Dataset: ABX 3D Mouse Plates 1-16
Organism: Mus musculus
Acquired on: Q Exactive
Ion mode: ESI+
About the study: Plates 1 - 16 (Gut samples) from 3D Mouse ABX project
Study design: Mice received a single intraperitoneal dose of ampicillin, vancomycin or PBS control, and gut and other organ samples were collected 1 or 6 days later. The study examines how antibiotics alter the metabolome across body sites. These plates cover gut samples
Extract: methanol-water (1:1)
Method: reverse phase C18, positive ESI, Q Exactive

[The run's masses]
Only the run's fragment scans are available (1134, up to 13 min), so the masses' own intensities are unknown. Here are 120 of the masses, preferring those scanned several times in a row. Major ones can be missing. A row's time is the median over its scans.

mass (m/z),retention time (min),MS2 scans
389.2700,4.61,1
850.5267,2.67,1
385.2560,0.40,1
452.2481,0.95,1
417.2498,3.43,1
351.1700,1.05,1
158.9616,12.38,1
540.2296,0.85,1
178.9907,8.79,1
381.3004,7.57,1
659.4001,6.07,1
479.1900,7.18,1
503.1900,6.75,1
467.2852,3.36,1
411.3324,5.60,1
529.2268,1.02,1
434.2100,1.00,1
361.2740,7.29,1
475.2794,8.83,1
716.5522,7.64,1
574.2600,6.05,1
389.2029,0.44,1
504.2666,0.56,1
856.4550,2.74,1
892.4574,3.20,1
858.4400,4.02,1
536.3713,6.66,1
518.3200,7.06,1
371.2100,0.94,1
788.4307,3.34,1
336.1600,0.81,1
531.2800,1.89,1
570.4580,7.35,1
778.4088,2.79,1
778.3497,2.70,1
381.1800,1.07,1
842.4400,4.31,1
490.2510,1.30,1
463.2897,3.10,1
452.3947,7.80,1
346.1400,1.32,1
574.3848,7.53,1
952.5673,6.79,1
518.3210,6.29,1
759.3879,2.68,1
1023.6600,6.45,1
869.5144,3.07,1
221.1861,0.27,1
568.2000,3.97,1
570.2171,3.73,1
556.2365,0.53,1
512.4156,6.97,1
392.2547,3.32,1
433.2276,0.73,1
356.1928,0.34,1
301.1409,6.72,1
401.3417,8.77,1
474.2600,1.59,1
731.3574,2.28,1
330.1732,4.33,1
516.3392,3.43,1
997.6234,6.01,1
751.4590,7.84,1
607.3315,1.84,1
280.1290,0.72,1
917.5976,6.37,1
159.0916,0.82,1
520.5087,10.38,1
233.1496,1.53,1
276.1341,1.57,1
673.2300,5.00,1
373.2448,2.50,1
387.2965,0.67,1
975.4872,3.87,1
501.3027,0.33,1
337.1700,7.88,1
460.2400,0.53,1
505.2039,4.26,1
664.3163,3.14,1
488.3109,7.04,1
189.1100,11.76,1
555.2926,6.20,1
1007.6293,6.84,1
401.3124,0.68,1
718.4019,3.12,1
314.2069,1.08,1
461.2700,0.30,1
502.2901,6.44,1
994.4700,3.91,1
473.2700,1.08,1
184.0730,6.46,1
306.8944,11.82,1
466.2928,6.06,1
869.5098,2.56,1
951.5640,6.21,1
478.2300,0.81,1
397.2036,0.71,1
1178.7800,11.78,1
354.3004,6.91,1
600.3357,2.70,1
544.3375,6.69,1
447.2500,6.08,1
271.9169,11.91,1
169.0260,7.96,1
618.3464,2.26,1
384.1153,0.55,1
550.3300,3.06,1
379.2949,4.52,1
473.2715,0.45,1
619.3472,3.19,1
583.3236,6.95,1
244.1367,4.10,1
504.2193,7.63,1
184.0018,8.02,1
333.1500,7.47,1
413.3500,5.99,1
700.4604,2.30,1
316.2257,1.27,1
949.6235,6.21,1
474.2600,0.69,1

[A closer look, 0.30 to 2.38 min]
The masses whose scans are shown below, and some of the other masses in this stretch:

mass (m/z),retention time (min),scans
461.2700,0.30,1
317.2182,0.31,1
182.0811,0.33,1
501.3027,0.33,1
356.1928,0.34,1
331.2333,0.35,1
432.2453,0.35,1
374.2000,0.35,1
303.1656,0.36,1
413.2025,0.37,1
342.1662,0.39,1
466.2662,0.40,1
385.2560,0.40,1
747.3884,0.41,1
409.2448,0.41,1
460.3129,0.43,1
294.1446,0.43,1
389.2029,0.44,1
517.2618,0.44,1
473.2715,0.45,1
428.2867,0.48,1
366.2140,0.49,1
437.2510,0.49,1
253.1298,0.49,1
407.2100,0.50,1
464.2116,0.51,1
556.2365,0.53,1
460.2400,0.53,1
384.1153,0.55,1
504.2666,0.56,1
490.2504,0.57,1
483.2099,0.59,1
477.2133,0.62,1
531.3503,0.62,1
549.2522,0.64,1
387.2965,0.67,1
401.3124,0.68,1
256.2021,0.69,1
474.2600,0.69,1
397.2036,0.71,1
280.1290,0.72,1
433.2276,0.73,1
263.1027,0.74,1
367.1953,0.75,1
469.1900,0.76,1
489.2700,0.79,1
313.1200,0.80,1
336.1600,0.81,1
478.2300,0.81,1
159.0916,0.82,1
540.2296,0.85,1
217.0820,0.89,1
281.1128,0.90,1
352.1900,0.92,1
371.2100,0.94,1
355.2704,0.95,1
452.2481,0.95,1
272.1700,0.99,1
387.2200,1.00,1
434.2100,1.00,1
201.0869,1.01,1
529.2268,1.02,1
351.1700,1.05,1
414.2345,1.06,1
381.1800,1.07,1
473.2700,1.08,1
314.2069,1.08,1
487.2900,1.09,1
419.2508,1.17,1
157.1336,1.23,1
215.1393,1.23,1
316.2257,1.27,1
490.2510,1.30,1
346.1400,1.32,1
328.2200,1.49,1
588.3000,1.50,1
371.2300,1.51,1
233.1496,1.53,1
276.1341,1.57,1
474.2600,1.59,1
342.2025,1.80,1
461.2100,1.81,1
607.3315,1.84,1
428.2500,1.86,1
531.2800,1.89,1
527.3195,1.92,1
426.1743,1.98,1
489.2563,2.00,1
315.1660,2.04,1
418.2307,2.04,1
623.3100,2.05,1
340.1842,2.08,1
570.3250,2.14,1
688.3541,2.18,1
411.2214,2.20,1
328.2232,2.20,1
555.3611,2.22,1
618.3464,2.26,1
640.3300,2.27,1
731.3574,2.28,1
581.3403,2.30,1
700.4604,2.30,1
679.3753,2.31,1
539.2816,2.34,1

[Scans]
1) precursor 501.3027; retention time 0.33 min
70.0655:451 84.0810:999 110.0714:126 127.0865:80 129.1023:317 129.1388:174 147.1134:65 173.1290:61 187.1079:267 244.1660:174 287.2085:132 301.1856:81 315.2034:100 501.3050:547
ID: Tentative composition C22H41N6O7+. (p = 0.54).
Fragment ions: 70.0655: C4H8N+ | 84.0810: C5H10N+ | 110.0714: C5H8N3+ | 127.0865: C6H11N2O+ | 129.1388: C7H17N2+ | 147.1134: C6H15N2O2+ | 173.1290: C8H17N2O2+ | 187.1079: C8H15N2O3+ | 244.1660: C11H22N3O3+ | 287.2085: C13H27N4O3+ | 315.2034: C14H27N4O4+ | 501.3050: precursor

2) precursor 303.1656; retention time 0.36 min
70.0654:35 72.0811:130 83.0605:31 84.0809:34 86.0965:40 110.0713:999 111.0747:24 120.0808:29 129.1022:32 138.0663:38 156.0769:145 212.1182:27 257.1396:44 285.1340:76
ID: C12H23N4O5+; most likely C12H22N4O5 as [M+H]+. No structure assigned. (p = 0.96).
Fragment ions: 72.0811: C4H10N+ | 86.0965: C5H12N+ | 110.0713: C5H8N3+ | 156.0769: C6H10N3O2+

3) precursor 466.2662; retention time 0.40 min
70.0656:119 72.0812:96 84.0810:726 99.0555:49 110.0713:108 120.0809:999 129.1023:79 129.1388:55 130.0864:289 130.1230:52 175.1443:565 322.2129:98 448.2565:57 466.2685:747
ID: C22H36N5O6+; most likely C22H35N5O6 as [M+H]+. No structure assigned. (p = 0.92).
Fragment ions: 70.0656: C4H8N+ | 72.0812: C4H10N+ | 84.0810: C5H10N+ | 99.0555: C4H7N2O+ | 110.0713: C5H8N3+ | 120.0809: C8H10N+ | 129.1388: C7H17N2+ | 130.0864: C6H12NO2+ | 130.1230: C7H16NO+ | 175.1443: C8H19N2O2+ | 322.2129: C17H28N3O3+ | 448.2565: C22H34N5O5+ loss of H2O | 466.2685: precursor
Candidates for C22H35N5O6 [M+H]+, with the chance of each: CN(C)CCCCC(NC(=O)C(Cc1ccccc1)NC(=O)C(CO)NC(=O)CN)C(=O)O (in silico): 22% | other: 78%

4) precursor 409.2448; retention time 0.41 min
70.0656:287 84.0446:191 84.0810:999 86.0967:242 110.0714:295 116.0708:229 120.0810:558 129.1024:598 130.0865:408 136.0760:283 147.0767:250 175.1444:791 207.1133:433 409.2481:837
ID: Small ions: 147.0767 C5H11N2O3+, 136.0760 C8H10NO+, 130.0865 C6H12NO2+, 120.0810 C8H10N+, 116.0708 C5H10NO2+, 110.0714 C5H8N3+, 86.0967 C5H12N+, 84.0810 C5H10N+, 84.0446 C4H6NO+, 70.0656 C4H8N+. Often a marker: 136.0760 (tyrosine immonium), 120.0810 (phenylalanine immonium), 110.0714 (histidine immonium); isomers are possible. Formula candidates: C20H33N4O5+, score 0.33.

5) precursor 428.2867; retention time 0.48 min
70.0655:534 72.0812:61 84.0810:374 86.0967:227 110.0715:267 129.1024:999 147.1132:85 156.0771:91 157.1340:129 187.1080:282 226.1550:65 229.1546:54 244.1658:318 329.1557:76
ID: C20H38N5O5+; most likely C20H37N5O5 as [M+H]+. No structure assigned. (p = 1.00).
Fragment ions: 70.0655: C4H8N+ | 72.0812: C4H10N+ | 84.0810: C5H10N+ | 86.0967: C5H12N+ | 110.0715: C5H8N3+ | 147.1132: C6H15N2O2+ | 156.0771: C6H10N3O2+ | 157.1340: C8H17N2O+ | 187.1080: C8H15N2O3+ | 226.1550: C11H20N3O2+ | 229.1546: C11H21N2O3+ | 244.1658: C11H22N3O3+

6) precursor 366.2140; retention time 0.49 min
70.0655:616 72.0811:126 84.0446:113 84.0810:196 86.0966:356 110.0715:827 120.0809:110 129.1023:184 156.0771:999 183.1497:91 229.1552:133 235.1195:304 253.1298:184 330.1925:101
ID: C17H28N5O4+; most likely C17H27N5O4 as [M+H]+. No structure assigned. (p = 0.96).
Fragment ions: 70.0655: C4H8N+ | 72.0811: C4H10N+ | 84.0446: C4H6NO+ | 84.0810: C5H10N+ | 86.0966: C5H12N+ | 110.0715: C5H8N3+ | 120.0809: C8H10N+ | 156.0771: C6H10N3O2+ | 183.1497: C10H19N2O+ | 229.1552: C11H21N2O3+ | 235.1195: C11H15N4O2+ | 253.1298: C11H17N4O3+ | 330.1925: C17H24N5O2+ loss of 2 H2O
Candidates for C17H27N5O4 [M+H]+, with the chance of each: CC(C)CC(N)C(=O)N1CCCC1C(=O)NC(Cc1cnc[nH]1)C(=O)O: 49% | CCC(C)C(N)C(=O)N1CCCC1C(=O)NC(Cc1cnc[nH]1)C(=O)O: 6% | other: 45%

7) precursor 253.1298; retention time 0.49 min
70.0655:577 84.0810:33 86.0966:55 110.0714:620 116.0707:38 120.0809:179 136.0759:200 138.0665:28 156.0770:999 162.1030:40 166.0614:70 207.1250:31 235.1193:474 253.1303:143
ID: Composition C11H17N4O3+; not identified further. (p = 1.00).
Fragment ions: 70.0655: C4H8N+ | 86.0966: C5H12N+ | 110.0714: C5H8N3+ | 120.0809: C8H10N+ | 136.0759: C8H10NO+ | 156.0770: C6H10N3O2+ loss of C5H7NO | 166.0614: C7H8N3O2+ loss of C4H9NO | 235.1193: C11H15N4O2+ loss of H2O | 253.1303: precursor

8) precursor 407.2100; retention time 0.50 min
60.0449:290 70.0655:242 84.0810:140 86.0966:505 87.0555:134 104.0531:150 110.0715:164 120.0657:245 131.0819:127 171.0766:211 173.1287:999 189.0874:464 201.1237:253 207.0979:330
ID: Small ions: 173.1287 C8H17N2O2+, 171.0766 C7H11N2O3+, 131.0819 C5H11N2O2+, 120.0657 C4H10NO3+, 110.0715 C5H8N3+, 87.0555 C3H7N2O+, 86.0966 C5H12N+, 84.0810 C5H10N+, 70.0655 C4H8N+, 60.0449 C2H6NO+. Often a marker: 110.0715 (histidine immonium), 86.0966 (leucine or isoleucine immonium), 70.0655 (proline immonium); isomers are possible.

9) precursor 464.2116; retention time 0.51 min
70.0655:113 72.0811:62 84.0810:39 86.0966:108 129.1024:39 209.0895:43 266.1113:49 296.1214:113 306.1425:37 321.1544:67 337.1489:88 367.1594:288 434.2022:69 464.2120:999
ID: C19H31N5NaO7+; most likely C19H31N5O7 as [M+Na]+. No structure assigned. (p = 0.92). Class: Polypeptides.
Fragment ions: 70.0655: C4H8N+ | 72.0811: C4H10N+ | 84.0810: C5H10N+ | 86.0966: C5H12N+ | 209.0895: C8H14N2NaO3+ | 266.1113: C10H17N3NaO4+ | 321.1544: C13H22N4NaO4+ | 337.1489: C13H22N4NaO5+ | 367.1594: C14H24N4NaO6+ loss of C5H7NO | 434.2022: C18H29N5NaO6+ loss of CH2O | 464.2120: precursor
Candidates for C19H31N5O7 [M+Na]+, with the chance of each: CC(NC(=O)C1CCCN1C(=O)C(C)NC(=O)C(N)CO)C(=O)N1CCCC1C(=O)O (in silico): 21% | other: 79%

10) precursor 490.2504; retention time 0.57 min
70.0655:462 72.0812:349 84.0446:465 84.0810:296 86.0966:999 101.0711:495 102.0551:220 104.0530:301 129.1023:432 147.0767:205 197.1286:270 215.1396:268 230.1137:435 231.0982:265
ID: C20H36N5O9+; most likely C20H35N5O9 as [M+H]+. No structure assigned. (p = 0.95).
Fragment ions: 70.0655: C4H8N+ | 72.0812: C4H10N+ | 84.0446: C4H6NO+ | 84.0810: C5H10N+ | 86.0966: C5H12N+ | 101.0711: C4H9N2O+ | 102.0551: C4H8NO2+ | 147.0767: C5H11N2O3+ | 197.1286: C10H17N2O2+ | 215.1396: C10H19N2O3+ | 230.1137: C9H16N3O4+ | 231.0982: C9H15N2O5+

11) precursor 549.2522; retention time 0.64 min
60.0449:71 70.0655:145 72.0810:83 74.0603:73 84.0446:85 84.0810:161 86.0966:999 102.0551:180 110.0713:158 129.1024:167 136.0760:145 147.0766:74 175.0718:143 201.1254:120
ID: Tentative composition C21H37N6O11+. This scan alone may not settle the call. (p = 0.88).
Fragment ions: 60.0449: C2H6NO+ | 70.0655: C4H8N+ | 72.0810: C4H10N+ | 74.0603: C3H8NO+ | 84.0446: C4H6NO+ | 84.0810: C5H10N+ | 86.0966: C5H12N+ | 102.0551: C4H8NO2+ | 110.0713: C5H8N3+ | 136.0760: C8H10NO+ | 147.0766: C5H11N2O3+ | 175.0718: C6H11N2O4+ | 201.1254: C12H15N3+•

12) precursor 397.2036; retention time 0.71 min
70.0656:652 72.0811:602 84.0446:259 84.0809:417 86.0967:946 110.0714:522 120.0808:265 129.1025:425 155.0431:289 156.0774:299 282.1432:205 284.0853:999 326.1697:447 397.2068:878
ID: Tentative composition C16H30N4NaO6+. This scan alone may not settle the call. (p = 0.63).
Fragment ions: 70.0656: C4H8N+ | 72.0811: C4H10N+ | 84.0446: C4H6NO+ | 84.0809: C5H10N+ | 86.0967: C5H12N+ | 110.0714: C5H8N3+ | 120.0808: C8H10N+ | 155.0431: C4H8N2NaO3+ | 156.0774: C6H10N3O2+ | 282.1432: C11H21N3NaO4+ | 284.0853: C9H15N3NaO6+ | 326.1697: C13H25N3NaO5+ loss of C3H5NO | 397.2068: precursor

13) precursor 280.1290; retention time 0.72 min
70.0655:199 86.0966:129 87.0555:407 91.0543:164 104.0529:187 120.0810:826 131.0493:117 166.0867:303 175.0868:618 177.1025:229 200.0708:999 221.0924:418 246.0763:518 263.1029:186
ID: Neutral formula C13H17N3O4 ([M+H]+); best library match asparaginyl-phenylalanine, SMILES NC(=O)CC(N)C(=O)NC(Cc1ccccc1)C(=O)O.
Fragment ions: 70.0655: C4H8N+ | 86.0966: C5H12N+ | 87.0555: C3H7N2O+ | 91.0543: C7H7+ benzyl/tropylium | 120.0810: C8H10N+ phenylalanine immonium | 131.0493: C9H7O+ | 166.0867: C9H12NO2+ | 175.0868: C10H11N2O+ | 177.1025: C10H13N2O+ | 200.0708: C12H10NO2+ | 221.0924: C11H13N2O3+ loss of C2H5NO | 263.1029: C13H15N2O4+ loss of NH3

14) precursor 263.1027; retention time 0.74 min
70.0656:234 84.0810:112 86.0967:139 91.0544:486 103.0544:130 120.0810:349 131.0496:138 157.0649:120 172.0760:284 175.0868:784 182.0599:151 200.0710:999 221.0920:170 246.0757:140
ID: Appears at about the same time as scan 13, and together they fit one molecule, C13H17N3O4, as [M+H]+ there and [M+H-NH3]+ here. That would make the ion C13H15N2O4+.
Fragment ions: 70.0656: C4H8N+ | 84.0810: C5H10N+ | 91.0544: C7H7+ | 103.0544: C8H7+ | 120.0810: C8H10N+ | 131.0496: C9H7O+ | 157.0649: C11H9O+ | 172.0760: C11H10NO+ loss of C2H5NO3 | 175.0868: C10H11N2O+ loss of C3H4O3 | 182.0599: C12H8NO+ | 200.0710: C12H10NO2+ loss of CH5NO2 | 221.0920: C11H13N2O3+ loss of C2H2O | 246.0757: C13H12NO4+ loss of NH3

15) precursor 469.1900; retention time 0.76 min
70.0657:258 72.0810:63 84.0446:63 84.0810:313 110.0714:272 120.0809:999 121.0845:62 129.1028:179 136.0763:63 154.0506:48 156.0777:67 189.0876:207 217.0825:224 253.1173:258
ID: Tentative composition C18H30N4NaO9+. This ion alone may not settle the call. (p = 0.62).
Fragment ions: 70.0657: C4H8N+ | 72.0810: C4H10N+ | 84.0446: C4H6NO+ | 84.0810: C5H10N+ | 110.0714: C5H8N3+ | 120.0809: C8H10N+ | 136.0763: C8H10NO+ | 154.0506: C7H8NO3+ | 189.0876: C7H13N2O4+ | 217.0825: C8H13N2O5+ | 253.1173: C10H18N2NaO4+

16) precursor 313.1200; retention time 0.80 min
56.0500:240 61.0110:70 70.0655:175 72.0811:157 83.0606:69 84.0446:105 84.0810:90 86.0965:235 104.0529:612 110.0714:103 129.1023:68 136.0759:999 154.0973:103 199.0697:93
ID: C14H21N2O4S+; most likely C14H20N2O4S as [M+H]+. No structure assigned. (p = 0.90).
Fragment ions: 56.0500: C3H6N+ | 61.0110: C2H5S+ | 70.0655: C4H8N+ | 72.0811: C4H10N+ | 83.0606: C4H7N2+ | 84.0446: C4H6NO+ | 84.0810: C5H10N+ | 86.0965: C5H12N+ | 104.0529: C4H10NS+ | 136.0759: C8H10NO+
Candidates for C14H20N2O4S [M+H]+, with the chance of each: Methionyl-tyrosine, CSCCC(N)C(=O)NC(Cc1ccc(O)cc1)C(=O)O: 49% | Tyr-Met, CSCCC(NC(=O)C(N)Cc1ccc(O)cc1)C(=O)O: 4% | other: 47%

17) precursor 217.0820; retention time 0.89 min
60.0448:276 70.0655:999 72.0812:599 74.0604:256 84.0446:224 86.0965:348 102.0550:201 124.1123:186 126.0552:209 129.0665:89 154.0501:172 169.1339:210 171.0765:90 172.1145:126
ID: Composition C8H13N2O5+; not identified further. (p = 0.96).
Fragment ions: 60.0448: C2H6NO+ | 70.0655: C4H8N+ | 72.0812: C4H10N+ | 74.0604: C3H8NO+ | 84.0446: C4H6NO+ | 86.0965: C5H12N+ | 102.0550: C4H8NO2+ | 126.0552: C6H8NO2+ loss of C2H5NO3 | 129.0665: C5H9N2O2+ loss of C3H4O3 | 154.0501: C7H8NO3+ loss of CH5NO2 | 171.0765: C7H11N2O3+ loss of CH2O2

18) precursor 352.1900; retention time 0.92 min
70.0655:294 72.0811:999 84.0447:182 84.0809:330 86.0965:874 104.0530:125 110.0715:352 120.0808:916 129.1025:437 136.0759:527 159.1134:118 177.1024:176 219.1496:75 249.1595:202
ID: Composition C14H30N3O5S+; not identified further. This ion alone may not settle the call. (p = 0.92).
Fragment ions: 70.0655: C4H8N+ | 72.0811: C4H10N+ | 84.0447: C4H6NO+ | 84.0809: C5H10N+ | 86.0965: C5H12N+ | 104.0530: C4H10NS+ | 110.0715: C5H8N3+ | 120.0808: C8H10N+ | 136.0759: C8H10NO+ | 159.1134: C7H15N2O2+ | 177.1024: C10H13N2O+ | 219.1496: C13H19N2O+ | 249.1595: C14H21N2O2+

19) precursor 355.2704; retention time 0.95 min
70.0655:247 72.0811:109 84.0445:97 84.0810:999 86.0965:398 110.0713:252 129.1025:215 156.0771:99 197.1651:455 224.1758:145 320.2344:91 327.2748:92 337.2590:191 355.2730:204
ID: C18H35N4O3+; most likely C18H34N4O3 as [M+H]+. No structure assigned. (p = 0.72).
Fragment ions: 70.0655: C4H8N+ | 72.0811: C4H10N+ | 84.0445: C4H6NO+ | 84.0810: C5H10N+ | 86.0965: C5H12N+ | 110.0713: C5H8N3+ | 156.0771: C6H10N3O2+ | 197.1651: C11H21N2O+ | 224.1758: C12H22N3O+ | 320.2344: C18H30N3O2+ loss of H2O + NH3 | 327.2748: C17H35N4O2+ loss of CO | 337.2590: C18H33N4O2+ loss of H2O | 355.2730: precursor

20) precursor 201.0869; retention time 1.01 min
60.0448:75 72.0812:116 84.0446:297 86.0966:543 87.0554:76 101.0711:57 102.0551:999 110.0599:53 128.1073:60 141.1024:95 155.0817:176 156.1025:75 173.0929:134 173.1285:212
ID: Composition C8H13N2O4+; not identified further. (p = 0.99).
Fragment ions: 60.0448: C2H6NO+ | 72.0812: C4H10N+ | 84.0446: C4H6NO+ | 86.0966: C5H12N+ | 87.0554: C3H7N2O+ | 101.0711: C4H9N2O+ | 102.0551: C4H8NO2+ loss of C4H5NO2 | 110.0599: C6H8NO+ loss of C2H5NO3 | 155.0817: C7H11N2O2+ loss of CH2O2 | 173.0929: C7H13N2O3+ loss of CO

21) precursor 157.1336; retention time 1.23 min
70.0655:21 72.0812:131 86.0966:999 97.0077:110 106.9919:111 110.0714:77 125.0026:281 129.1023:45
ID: Tentative composition C8H17N2O+. Possibly formed in the source. (p = 0.82).
Fragment ions: 72.0812: C4H10N+ loss of C4H7NO | 86.0966: C5H12N+ loss of C3H5NO

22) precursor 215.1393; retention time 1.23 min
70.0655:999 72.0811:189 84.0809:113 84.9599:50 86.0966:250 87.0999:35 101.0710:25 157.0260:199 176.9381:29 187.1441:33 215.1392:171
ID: Tentatively H-Pro-Val-OH, CC(C)C(NC(=O)C1CCCN1)C(=O)O or a related isomer (C10H18N2O3, [M+H]+). (p = 0.50). Class: Carboxylic acids and derivatives.
Fragment ions: 70.0655: C4H8N+ | 72.0811: C4H10N+ | 84.0809: C5H10N+ | 86.0966: C5H12N+ | 215.1392: precursor

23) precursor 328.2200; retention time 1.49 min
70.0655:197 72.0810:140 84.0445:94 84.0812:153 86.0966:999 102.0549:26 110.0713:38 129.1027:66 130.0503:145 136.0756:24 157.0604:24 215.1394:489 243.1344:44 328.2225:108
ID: Tentative composition C16H30N3O4+. (p = 0.78).
Fragment ions: 70.0655: C4H8N+ | 72.0810: C4H10N+ | 84.0445: C4H6NO+ | 84.0812: C5H10N+ | 86.0966: C5H12N+ | 130.0503: C5H8NO3+ | 215.1394: C10H19N2O3+ | 243.1344: C11H19N2O4+ loss of C5H11N | 328.2225: precursor

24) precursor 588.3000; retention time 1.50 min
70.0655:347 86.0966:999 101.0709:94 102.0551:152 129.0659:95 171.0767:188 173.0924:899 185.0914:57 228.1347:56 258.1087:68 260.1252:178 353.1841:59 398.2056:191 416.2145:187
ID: Small ions: 173.0924 C7H13N2O3+, 171.0767 C7H11N2O3+, 129.0659 C5H9N2O2+, 102.0551 C4H8NO2+, 101.0709 C4H9N2O+, 86.0966 C5H12N+, 70.0655 C4H8N+. Often a marker: 86.0966 (leucine or isoleucine immonium), 70.0655 (proline immonium); isomers are possible.

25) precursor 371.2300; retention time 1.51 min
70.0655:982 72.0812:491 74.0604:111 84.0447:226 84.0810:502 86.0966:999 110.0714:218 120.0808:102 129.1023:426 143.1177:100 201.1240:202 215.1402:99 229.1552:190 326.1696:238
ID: Tentative composition C17H31N4O5+. This scan alone may not settle the call. (p = 0.72).
Fragment ions: 70.0655: C4H8N+ | 72.0812: C4H10N+ | 74.0604: C3H8NO+ | 84.0447: C4H6NO+ | 84.0810: C5H10N+ | 86.0966: C5H12N+ | 110.0714: C5H8N3+ | 120.0808: C8H10N+ | 143.1177: C7H15N2O+ | 201.1240: C9H17N2O3+ | 215.1402: C10H19N2O3+ | 229.1552: C11H21N2O3+

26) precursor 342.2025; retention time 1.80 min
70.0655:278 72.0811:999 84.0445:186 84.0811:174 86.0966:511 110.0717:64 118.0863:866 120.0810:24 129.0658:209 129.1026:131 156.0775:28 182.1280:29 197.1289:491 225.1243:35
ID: Composition C16H28N3O5+; not identified further. (p = 1.00).
Fragment ions: 70.0655: C4H8N+ | 72.0811: C4H10N+ | 84.0445: C4H6NO+ | 84.0811: C5H10N+ | 86.0966: C5H12N+ | 110.0717: C5H8N3+ | 118.0863: C5H12NO2+ | 129.0658: C5H9N2O2+ | 197.1289: C10H17N2O2+
Candidates, with the chance of each: Glu-Ile-Val, CCC(C)C(NC(=O)C(N)CCC(=O)O)C(=O)NC(C(=O)O)C(C)C as [M+H-H2O]+: 11% | CCC(C)C(NC(=O)C1CCC(=O)N1)C(=O)NC(C(=O)O)C(C)C as [M+H]+ (in silico): 9% | other: 80%

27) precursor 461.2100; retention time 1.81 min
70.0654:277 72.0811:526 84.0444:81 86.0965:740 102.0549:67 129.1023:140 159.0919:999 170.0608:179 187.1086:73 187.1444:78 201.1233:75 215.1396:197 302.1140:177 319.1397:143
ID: Small ions: 159.0919 C10H11N2+, 102.0549 C4H8NO2+, 86.0965 C5H12N+, 84.0444 C4H6NO+, 72.0811 C4H10N+, 70.0654 C4H8N+. Often a marker: 159.0919 (tryptophan immonium), 86.0965 (leucine or isoleucine immonium), 70.0654 (proline immonium); isomers are possible. Formula candidates: C24H33N2O5S+, score 0.30.

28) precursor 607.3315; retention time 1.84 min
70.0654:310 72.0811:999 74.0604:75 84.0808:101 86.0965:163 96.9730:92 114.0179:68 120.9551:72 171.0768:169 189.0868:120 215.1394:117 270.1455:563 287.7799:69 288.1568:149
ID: Composition C25H47N6O11+; not identified further. (p = 0.92).
Fragment ions: 70.0654: C4H8N+ | 72.0811: C4H10N+ | 74.0604: C3H8NO+ | 84.0808: C5H10N+ | 86.0965: C5H12N+ | 114.0179: C4H4NO3+ | 171.0768: C7H11N2O3+ | 189.0868: C7H13N2O4+ | 215.1394: C10H19N2O3+ | 270.1455: C12H20N3O4+

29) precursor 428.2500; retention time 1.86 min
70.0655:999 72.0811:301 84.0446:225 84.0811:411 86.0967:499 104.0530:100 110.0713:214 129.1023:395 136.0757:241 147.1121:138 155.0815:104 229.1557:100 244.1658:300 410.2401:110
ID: Composition C19H34N5O6+; not identified further. This ion alone may not settle the call. (p = 0.92).
Fragment ions: 70.0655: C4H8N+ | 72.0811: C4H10N+ | 84.0446: C4H6NO+ | 84.0811: C5H10N+ | 86.0967: C5H12N+ | 110.0713: C5H8N3+ | 136.0757: C8H10NO+ | 147.1121: C6H15N2O2+ | 155.0815: C7H11N2O2+ | 229.1557: C11H21N2O3+ | 244.1658: C11H22N3O3+ | 410.2401: C19H32N5O5+ loss of H2O

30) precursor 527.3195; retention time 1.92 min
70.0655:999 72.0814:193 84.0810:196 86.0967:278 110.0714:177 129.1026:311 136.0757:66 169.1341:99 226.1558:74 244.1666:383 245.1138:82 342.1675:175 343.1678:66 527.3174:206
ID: Tentative composition C24H43N6O7+. This scan alone may not settle the call. (p = 0.57).
Fragment ions: 70.0655: C4H8N+ | 72.0814: C4H10N+ | 84.0810: C5H10N+ | 86.0967: C5H12N+ | 110.0714: C5H8N3+ | 136.0757: C8H10NO+ | 169.1341: C9H17N2O+ | 226.1558: C11H20N3O2+ | 244.1666: C11H22N3O3+ | 527.3174: precursor

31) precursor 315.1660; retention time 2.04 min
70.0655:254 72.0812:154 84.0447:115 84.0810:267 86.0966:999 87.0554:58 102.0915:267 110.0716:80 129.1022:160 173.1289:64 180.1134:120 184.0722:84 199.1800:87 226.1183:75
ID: Composition C13H23N4O5+; not identified further. (p = 0.91).
Fragment ions: 70.0655: C4H8N+ | 72.0812: C4H10N+ | 84.0447: C4H6NO+ | 84.0810: C5H10N+ | 86.0966: C5H12N+ | 87.0554: C3H7N2O+ | 102.0915: C5H12NO+ | 110.0716: C5H8N3+ | 173.1289: C8H17N2O2+ | 180.1134: C9H14N3O+ | 199.1800: C11H23N2O+ | 226.1183: C10H16N3O3+ loss of C3H7NO2

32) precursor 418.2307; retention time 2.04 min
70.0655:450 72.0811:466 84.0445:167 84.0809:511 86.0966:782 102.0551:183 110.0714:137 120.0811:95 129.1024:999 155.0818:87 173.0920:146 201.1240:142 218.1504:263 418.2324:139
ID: Small ions: 173.0920 C7H13N2O3+, 155.0818 C7H11N2O2+, 120.0811 C8H10N+, 110.0714 C5H8N3+, 102.0551 C4H8NO2+, 86.0966 C5H12N+, 84.0809 C5H10N+, 84.0445 C4H6NO+, 72.0811 C4H10N+, 70.0655 C4H8N+. Often a marker: 86.0966 (leucine or isoleucine immonium), 84.0809 (lysine or pipecolate immonium), 84.0445 (glutamate or glutamine fragment); isomers are possible.

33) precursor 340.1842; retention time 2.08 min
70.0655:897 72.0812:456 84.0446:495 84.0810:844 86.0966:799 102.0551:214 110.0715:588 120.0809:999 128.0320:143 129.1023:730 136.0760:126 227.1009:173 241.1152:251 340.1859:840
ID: C14H27N3NaO5+; most likely C14H27N3O5 as [M+Na]+. No structure assigned. This ion alone may not settle the call. (p = 0.92).
Fragment ions: 70.0655: C4H8N+ | 72.0812: C4H10N+ | 84.0446: C4H6NO+ | 84.0810: C5H10N+ | 86.0966: C5H12N+ | 102.0551: C4H8NO2+ | 110.0715: C5H8N3+ | 120.0809: C8H10N+ | 128.0320: C3H7NNaO3+ | 136.0760: C8H10NO+ | 227.1009: C8H16N2NaO4+ | 241.1152: C9H18N2NaO4+ loss of C5H9NO | 340.1859: precursor

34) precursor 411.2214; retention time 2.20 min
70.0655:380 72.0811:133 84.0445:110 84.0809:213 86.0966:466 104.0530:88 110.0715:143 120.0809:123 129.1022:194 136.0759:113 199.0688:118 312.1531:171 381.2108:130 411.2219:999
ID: Composition C19H31N4O6+; not identified further. Possibly formed in the source. (p = 0.96).
Fragment ions: 70.0655: C4H8N+ | 72.0811: C4H10N+ | 84.0445: C4H6NO+ | 84.0809: C5H10N+ | 86.0966: C5H12N+ | 110.0715: C5H8N3+ | 120.0809: C8H10N+ | 136.0759: C8H10NO+ | 411.2219: precursor

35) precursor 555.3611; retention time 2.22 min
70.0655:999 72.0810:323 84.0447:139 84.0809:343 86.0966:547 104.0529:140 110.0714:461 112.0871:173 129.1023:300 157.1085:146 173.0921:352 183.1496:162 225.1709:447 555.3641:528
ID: C25H47N8O6+; most likely C25H46N8O6 as [M+H]+. No structure assigned. (p = 0.79).
Fragment ions: 70.0655: C4H8N+ | 72.0810: C4H10N+ | 84.0447: C4H6NO+ | 84.0809: C5H10N+ | 86.0966: C5H12N+ | 110.0714: C5H8N3+ | 112.0871: C5H10N3+ | 157.1085: C6H13N4O+ | 173.0921: C7H13N2O3+ | 183.1496: C10H19N2O+ | 225.1709: C11H21N4O+ | 555.3641: precursor

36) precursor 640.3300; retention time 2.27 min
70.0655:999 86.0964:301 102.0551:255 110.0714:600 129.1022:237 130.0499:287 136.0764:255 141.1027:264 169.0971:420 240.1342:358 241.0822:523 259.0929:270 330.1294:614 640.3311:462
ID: C28H46N7O10+; most likely C28H45N7O10 as [M+H]+. No structure assigned. (p = 0.92). Class: Polypeptides. This scan alone may not settle the call.
Fragment ions: 70.0655: C4H8N+ | 86.0964: C5H12N+ | 102.0551: C4H8NO2+ | 110.0714: C5H8N3+ | 130.0499: C5H8NO3+ | 136.0764: C8H10NO+ | 141.1027: C7H13N2O+ | 169.0971: C8H13N2O2+ | 240.1342: C11H18N3O3+ | 241.0822: C10H13N2O5+ | 259.0929: C10H15N2O6+ | 640.3311: precursor

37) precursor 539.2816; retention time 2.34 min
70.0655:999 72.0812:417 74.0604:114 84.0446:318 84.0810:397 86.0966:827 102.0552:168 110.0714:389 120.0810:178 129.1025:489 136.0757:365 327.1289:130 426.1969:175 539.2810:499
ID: Composition C24H39N6O8+; not identified further. This ion alone may not settle the call. (p = 0.92).
Fragment ions: 70.0655: C4H8N+ | 72.0812: C4H10N+ | 74.0604: C3H8NO+ | 84.0446: C4H6NO+ | 84.0810: C5H10N+ | 86.0966: C5H12N+ | 102.0552: C4H8NO2+ | 110.0714: C5H8N3+ | 120.0810: C8H10N+ | 136.0757: C8H10NO+ | 327.1289: C13H19N4O6+ | 426.1969: C18H28N5O7+ | 539.2810: precursor

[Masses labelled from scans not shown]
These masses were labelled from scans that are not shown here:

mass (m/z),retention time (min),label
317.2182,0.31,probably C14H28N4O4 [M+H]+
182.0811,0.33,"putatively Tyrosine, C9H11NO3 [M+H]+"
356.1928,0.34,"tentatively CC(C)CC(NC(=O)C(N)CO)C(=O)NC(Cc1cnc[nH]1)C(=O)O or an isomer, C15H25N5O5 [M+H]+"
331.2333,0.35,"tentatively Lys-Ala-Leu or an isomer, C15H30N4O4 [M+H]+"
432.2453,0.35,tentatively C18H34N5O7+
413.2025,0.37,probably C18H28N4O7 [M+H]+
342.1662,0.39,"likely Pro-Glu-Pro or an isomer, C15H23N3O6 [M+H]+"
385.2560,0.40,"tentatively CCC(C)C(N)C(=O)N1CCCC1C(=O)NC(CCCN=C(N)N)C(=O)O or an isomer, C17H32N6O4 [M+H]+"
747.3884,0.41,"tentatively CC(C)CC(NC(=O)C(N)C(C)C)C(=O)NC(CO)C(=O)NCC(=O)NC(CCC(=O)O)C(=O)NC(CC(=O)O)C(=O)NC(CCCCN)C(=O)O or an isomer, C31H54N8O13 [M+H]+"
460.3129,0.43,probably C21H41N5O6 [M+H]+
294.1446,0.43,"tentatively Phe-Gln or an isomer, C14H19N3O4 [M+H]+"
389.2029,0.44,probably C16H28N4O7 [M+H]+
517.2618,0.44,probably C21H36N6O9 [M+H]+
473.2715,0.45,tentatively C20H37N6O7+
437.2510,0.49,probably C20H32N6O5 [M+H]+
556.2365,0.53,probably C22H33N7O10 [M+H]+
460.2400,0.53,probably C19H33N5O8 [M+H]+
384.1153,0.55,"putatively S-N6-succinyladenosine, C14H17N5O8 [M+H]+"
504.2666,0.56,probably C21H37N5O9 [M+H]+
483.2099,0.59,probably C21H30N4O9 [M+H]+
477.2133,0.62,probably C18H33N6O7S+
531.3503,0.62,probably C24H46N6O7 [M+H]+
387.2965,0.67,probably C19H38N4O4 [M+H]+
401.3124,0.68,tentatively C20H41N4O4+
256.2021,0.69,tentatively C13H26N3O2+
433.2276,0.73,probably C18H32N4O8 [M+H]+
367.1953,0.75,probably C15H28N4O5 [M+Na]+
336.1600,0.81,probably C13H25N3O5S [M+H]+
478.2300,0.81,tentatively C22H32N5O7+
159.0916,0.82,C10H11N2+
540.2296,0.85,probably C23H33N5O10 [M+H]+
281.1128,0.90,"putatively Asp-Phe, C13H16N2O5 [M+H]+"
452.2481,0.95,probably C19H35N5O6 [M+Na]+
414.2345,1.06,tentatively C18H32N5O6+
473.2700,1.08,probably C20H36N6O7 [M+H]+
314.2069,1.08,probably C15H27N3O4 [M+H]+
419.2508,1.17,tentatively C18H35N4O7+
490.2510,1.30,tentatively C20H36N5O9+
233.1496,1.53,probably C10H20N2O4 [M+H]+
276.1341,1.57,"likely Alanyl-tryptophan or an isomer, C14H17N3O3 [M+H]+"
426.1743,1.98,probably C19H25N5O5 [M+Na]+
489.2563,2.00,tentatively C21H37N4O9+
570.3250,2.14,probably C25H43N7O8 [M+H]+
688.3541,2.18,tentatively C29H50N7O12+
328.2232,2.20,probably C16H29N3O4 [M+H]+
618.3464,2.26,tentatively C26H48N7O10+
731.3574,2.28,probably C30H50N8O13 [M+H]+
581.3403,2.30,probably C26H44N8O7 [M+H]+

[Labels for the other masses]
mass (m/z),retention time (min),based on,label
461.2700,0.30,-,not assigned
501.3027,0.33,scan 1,tentatively C22H41N6O7+
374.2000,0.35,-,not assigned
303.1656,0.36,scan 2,probably C12H22N4O5 [M+H]+
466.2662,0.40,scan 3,probably C22H35N5O6 [M+H]+
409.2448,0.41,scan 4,not assigned
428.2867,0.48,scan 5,probably C20H37N5O5 [M+H]+
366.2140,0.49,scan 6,probably C17H27N5O4 [M+H]+
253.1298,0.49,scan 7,C11H17N4O3+
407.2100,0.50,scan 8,not assigned
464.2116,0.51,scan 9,probably C19H31N5O7 [M+Na]+
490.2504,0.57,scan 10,probably C20H35N5O9 [M+H]+
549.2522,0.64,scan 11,tentatively C21H37N6O11+
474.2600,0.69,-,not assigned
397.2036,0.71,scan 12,tentatively C16H30N4NaO6+
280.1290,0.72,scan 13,"putatively asparaginyl-phenylalanine, C13H17N3O4 [M+H]+"
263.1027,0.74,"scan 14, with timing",probably [M+H-NH3]+ of the molecule that gives 280.1290 (putatively asparaginyl-phenylalanine)
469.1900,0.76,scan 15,tentatively C18H30N4NaO9+
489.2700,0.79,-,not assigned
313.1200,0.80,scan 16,probably C14H20N2O4S [M+H]+
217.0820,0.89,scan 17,C8H13N2O5+
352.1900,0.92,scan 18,probably C14H30N3O5S+
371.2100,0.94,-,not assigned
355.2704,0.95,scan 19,probably C18H34N4O3 [M+H]+
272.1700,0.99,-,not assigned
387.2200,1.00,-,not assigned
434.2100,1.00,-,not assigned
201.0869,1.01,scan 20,C8H13N2O4+
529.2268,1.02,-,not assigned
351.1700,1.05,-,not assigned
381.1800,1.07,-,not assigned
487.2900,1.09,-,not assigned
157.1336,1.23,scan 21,tentatively C8H17N2O+
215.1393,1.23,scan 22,"tentatively H-Pro-Val-OH or an isomer, C10H18N2O3 [M+H]+"
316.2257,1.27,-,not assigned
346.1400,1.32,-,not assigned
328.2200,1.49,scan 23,tentatively C16H30N3O4+
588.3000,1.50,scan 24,not assigned
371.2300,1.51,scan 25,tentatively C17H31N4O5+
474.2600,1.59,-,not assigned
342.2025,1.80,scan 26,C16H28N3O5+
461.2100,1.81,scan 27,not assigned
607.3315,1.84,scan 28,C25H47N6O11+
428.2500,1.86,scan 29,probably C19H34N5O6+
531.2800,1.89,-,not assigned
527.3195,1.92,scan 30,tentatively C24H43N6O7+
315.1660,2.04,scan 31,C13H23N4O5+
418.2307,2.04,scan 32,not assigned
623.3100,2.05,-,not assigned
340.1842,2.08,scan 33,probably C14H27N3O5 [M+Na]+
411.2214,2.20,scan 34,probably C19H31N4O6+
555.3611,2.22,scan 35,probably C25H46N8O6 [M+H]+
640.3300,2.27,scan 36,probably C28H45N7O10 [M+H]+
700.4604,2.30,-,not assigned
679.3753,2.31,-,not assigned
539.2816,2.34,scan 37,probably C24H39N6O8+

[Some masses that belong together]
- At 0.72 min, 2 masses probably come from one molecule, putatively asparaginyl-phenylalanine (C13H17N3O4): 280.1290 [M+H]+ and 263.1027 [M+H-NH3]+.